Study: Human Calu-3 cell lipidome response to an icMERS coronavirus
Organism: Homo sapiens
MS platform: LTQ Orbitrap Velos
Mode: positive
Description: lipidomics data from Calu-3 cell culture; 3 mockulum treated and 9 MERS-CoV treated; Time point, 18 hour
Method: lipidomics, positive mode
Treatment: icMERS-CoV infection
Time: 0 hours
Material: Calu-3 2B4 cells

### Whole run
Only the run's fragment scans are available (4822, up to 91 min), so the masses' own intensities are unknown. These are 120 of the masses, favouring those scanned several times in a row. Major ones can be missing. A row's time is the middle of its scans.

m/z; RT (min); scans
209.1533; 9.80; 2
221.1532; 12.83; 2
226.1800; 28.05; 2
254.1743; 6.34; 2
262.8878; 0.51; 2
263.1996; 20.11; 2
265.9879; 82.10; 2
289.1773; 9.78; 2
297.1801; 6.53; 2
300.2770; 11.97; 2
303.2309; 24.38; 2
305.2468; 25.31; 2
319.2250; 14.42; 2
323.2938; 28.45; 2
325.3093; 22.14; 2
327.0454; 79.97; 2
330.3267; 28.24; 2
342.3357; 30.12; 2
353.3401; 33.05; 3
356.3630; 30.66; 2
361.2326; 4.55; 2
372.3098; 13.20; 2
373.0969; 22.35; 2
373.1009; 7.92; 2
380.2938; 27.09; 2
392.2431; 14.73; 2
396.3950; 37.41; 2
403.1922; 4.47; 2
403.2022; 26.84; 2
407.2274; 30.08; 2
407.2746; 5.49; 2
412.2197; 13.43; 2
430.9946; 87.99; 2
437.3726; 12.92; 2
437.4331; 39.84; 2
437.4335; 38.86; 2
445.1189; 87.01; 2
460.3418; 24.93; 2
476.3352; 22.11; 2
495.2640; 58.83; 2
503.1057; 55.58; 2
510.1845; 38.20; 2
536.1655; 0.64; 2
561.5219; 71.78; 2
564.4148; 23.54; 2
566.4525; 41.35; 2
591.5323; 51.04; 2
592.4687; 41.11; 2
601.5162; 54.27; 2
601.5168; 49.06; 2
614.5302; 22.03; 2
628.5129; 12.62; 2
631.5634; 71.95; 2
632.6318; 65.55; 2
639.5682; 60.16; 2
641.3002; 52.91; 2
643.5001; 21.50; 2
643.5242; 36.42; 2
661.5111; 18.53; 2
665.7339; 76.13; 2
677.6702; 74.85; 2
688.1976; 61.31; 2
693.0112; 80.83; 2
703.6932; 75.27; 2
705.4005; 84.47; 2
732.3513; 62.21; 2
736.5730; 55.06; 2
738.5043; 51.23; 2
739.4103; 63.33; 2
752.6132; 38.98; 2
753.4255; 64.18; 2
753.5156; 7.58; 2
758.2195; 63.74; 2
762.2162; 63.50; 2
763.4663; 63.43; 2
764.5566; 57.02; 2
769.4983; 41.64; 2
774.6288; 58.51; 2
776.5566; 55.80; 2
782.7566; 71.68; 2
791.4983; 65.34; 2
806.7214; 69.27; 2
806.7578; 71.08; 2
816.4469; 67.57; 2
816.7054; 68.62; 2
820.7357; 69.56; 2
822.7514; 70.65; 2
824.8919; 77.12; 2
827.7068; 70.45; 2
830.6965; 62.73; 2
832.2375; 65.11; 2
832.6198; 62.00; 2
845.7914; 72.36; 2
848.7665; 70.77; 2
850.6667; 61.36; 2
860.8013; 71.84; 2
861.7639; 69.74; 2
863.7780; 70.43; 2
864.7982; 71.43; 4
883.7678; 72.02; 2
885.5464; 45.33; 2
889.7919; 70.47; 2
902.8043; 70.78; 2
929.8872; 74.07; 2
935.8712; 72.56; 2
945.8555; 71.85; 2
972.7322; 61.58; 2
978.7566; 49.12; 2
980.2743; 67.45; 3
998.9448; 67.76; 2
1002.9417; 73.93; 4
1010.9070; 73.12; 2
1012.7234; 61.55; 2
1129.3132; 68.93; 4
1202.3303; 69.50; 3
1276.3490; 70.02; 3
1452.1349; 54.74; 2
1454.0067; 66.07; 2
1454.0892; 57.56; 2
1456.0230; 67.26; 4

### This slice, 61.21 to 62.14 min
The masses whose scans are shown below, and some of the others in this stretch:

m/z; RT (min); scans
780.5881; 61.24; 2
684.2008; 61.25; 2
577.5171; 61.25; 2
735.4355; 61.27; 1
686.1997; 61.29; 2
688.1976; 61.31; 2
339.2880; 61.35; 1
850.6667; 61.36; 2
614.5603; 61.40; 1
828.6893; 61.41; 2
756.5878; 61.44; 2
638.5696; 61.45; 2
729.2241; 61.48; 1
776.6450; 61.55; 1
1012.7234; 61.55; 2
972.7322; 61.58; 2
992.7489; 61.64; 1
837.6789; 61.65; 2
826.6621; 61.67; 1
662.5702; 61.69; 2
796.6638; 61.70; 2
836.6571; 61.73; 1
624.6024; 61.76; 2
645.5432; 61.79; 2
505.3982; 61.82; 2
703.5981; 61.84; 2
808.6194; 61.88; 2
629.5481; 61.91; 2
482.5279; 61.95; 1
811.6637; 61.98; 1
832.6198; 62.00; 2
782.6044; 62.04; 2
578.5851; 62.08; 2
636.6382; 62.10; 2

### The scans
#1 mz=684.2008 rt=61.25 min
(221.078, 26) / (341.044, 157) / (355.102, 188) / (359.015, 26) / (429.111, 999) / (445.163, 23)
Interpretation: Reads as siloxane background ion. This scan alone may not settle the call. Estimated probability 0.93.

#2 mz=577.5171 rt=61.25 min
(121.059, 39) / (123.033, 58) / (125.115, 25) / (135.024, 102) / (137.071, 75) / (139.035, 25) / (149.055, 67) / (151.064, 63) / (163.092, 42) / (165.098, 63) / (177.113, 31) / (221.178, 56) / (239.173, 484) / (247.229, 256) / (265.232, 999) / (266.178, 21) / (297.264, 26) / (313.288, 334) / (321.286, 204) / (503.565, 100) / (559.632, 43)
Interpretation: Tentative composition C37H69O4+. This scan alone may not settle the call. Some main peaks are unassigned, so the spectrum may be mixed.

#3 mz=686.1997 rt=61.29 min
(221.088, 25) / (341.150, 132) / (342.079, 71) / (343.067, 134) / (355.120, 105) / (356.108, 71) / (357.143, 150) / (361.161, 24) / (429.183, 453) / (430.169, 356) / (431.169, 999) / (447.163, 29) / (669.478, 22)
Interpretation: Reads as siloxane background ion. This scan alone may not settle the call. Estimated probability 0.93.

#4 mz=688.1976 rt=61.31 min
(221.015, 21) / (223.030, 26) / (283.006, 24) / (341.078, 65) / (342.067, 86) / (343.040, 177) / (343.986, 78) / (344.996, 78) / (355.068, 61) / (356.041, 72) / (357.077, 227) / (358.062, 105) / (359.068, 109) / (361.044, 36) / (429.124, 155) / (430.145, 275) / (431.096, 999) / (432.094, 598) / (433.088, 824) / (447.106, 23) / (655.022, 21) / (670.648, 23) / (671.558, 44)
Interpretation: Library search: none. Candidate ion formulas, none certain: C29H39NO16P+ 0.17.

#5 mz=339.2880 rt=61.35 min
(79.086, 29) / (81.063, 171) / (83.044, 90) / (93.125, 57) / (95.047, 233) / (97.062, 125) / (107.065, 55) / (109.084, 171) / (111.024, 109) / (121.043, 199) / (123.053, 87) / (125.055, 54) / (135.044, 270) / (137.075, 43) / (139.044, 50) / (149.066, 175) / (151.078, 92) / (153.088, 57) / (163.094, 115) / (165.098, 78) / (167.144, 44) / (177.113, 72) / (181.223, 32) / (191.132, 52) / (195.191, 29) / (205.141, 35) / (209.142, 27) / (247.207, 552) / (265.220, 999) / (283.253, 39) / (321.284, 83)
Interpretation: The ion is C21H39O3+. This scan alone may not settle the call. Some main peaks are unassigned, so the spectrum may be mixed.

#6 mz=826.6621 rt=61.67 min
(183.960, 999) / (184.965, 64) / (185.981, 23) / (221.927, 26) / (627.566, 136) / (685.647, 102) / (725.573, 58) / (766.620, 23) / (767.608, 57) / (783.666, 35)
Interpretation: Tentative composition C48H93NO7P+. This scan alone may not settle the call. Some main peaks are unassigned, so the spectrum may be mixed.

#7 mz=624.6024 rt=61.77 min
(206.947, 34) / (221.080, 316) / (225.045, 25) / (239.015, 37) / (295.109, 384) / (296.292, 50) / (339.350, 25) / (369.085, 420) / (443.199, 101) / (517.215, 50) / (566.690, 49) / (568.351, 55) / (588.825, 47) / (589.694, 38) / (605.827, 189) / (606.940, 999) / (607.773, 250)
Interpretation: Reads as siloxane background ion. This scan alone may not settle the call. Estimated probability 0.93.

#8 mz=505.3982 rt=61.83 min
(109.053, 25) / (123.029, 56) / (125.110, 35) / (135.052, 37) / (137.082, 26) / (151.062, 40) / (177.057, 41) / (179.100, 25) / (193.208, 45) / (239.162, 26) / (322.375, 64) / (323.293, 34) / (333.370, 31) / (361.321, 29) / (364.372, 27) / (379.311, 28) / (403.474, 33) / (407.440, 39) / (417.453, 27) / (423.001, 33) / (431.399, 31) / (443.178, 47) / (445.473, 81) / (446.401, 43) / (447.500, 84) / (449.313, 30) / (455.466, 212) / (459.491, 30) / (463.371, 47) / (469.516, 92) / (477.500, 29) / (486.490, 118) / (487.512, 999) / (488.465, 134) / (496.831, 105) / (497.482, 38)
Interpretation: Tentative composition C30H53N2O4+. This scan alone may not settle the call.

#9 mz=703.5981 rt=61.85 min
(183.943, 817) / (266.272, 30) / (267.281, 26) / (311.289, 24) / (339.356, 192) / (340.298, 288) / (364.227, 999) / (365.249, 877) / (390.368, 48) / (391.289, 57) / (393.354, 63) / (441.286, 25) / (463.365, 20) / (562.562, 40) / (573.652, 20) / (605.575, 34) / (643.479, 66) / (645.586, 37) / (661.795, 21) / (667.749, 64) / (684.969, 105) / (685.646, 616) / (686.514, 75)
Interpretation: Tentative composition C43H79N2O5+. This ion alone may not settle the call. Estimated probability 0.53.
Annotated peaks:
  m/z 364.227 C24H30NO2+
  m/z 365.249 C25H33O2+

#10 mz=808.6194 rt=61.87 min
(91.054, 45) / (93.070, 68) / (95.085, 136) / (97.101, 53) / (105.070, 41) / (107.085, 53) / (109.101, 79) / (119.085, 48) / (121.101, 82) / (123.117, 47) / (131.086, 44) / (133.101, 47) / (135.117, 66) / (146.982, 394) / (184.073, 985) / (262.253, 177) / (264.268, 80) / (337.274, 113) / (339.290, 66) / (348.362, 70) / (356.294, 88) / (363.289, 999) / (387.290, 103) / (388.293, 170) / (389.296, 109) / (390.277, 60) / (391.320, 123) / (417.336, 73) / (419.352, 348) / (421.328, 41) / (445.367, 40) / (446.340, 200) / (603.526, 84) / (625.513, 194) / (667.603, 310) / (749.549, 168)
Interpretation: Tentative composition C47H87NO7P+. Estimated probability 0.84.
Annotated peaks:
  m/z 91.054 C7H7+
  m/z 93.070 C7H9+
  m/z 95.085 C7H11+
  m/z 97.101 C7H13+
  m/z 105.070 C8H9+
  m/z 107.085 C8H11+
  m/z 109.101 C8H13+
  m/z 119.085 C9H11+
  m/z 121.101 C9H13+
  m/z 123.117 C9H15+
  m/z 131.086 C10H11+
  m/z 133.101 C10H13+
  m/z 135.117 C10H15+
  m/z 184.073 C5H15NO4P+
  m/z 262.253 C18H32N+
  m/z 264.268 C18H34N+
  m/z 337.274 C21H37O3+
  m/z 339.290 C21H39O3+
  m/z 348.362 C24H46N+
  m/z 356.294 C24H38NO+
  m/z 363.289 C23H39O3+
  m/z 387.290 C25H39O3+
  m/z 390.277 C20H41NO4P+
  m/z 391.320 C25H43O3+
  m/z 417.336 C27H45O3+
  m/z 419.352 C27H47O3+
  m/z 445.367 C29H49O3+
  m/z 446.340 C24H49NO4P+
  m/z 667.603 C45H79O3+
  m/z 749.549 C44H78O7P+ loss of C3H9N

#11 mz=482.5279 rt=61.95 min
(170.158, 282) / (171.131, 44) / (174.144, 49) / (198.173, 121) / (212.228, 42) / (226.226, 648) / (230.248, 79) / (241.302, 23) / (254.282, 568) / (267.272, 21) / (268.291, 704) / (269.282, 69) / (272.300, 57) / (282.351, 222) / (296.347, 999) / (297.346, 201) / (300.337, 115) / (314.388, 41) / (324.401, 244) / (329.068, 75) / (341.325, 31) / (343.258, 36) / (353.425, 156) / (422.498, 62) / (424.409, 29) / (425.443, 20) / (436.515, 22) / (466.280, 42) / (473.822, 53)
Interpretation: The ion is C32H68NO+. This scan alone may not settle the call. Some main peaks are unassigned, so the spectrum may be mixed.

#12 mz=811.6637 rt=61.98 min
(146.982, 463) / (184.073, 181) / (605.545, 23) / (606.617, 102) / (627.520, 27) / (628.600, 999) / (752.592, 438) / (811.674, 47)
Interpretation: Likely the lipid SM 40:0;O2 (C45H93N2O6P, [M+Na]+). Estimated probability 0.76.
Annotated peaks:
  m/z 146.982 C2H5NaO4P+
  m/z 606.617 C40H80NO2+
  m/z 752.592 C42H84NNaO6P+ loss of C3H9N
  m/z 811.674 C45H93N2NaO6P+ precursor

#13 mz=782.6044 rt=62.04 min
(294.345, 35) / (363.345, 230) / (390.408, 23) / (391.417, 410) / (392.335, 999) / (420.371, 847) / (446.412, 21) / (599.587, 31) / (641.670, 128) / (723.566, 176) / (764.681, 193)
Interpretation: The ion is C45H85NO7P+. This scan alone may not settle the call.

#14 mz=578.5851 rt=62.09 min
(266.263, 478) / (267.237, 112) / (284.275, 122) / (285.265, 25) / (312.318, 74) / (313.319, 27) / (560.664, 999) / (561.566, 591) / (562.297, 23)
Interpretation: Tentative composition C38H76NO2+. Some main peaks are unassigned, so the spectrum may be mixed.

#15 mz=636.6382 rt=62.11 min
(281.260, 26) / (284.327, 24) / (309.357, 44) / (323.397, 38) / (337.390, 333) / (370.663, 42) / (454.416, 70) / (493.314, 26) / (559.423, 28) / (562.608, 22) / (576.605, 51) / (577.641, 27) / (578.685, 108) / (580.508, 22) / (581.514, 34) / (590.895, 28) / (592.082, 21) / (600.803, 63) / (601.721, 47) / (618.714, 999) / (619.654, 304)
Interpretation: Reads as inorganic or metal-containing ion. Estimated probability 0.65.

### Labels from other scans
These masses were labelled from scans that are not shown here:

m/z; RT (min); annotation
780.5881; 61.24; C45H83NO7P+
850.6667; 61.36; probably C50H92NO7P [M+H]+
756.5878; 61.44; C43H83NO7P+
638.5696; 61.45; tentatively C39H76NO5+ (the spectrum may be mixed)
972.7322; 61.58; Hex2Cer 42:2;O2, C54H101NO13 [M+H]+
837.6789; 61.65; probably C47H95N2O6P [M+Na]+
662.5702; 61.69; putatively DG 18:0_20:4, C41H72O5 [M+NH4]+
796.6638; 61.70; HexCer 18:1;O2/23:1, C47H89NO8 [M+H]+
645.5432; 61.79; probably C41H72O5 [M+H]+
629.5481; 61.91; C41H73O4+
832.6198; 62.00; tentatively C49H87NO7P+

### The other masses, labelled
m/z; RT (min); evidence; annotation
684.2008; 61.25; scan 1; probably a siloxane background ion
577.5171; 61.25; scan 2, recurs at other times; tentatively C37H69O4+ (the spectrum may be mixed) (perhaps background, or a peak's tail)
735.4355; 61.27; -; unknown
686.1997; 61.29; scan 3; probably a siloxane background ion
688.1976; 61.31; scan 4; unknown
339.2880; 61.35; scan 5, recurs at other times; probably C21H39O3+ (the spectrum may be mixed) (perhaps background, or a peak's tail)
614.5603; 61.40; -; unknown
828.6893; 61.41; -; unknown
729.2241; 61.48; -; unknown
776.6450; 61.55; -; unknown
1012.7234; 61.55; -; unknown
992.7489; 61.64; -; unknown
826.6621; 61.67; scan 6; tentatively C48H93NO7P+ (the spectrum may be mixed)
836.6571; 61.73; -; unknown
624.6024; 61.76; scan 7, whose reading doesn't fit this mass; unknown
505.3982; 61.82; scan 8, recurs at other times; tentatively C30H53N2O4+ (perhaps background, or a peak's tail)
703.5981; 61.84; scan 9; tentatively C43H79N2O5+
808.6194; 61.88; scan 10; tentatively C47H87NO7P+
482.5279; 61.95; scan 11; probably C32H68NO+ (the spectrum may be mixed)
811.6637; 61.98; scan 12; likely SM 40:0;O2, C45H93N2O6P [M+Na]+
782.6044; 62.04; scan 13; probably C45H85NO7P+
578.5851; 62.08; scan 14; tentatively C38H76NO2+ (the spectrum may be mixed)
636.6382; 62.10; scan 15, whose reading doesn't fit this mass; unknown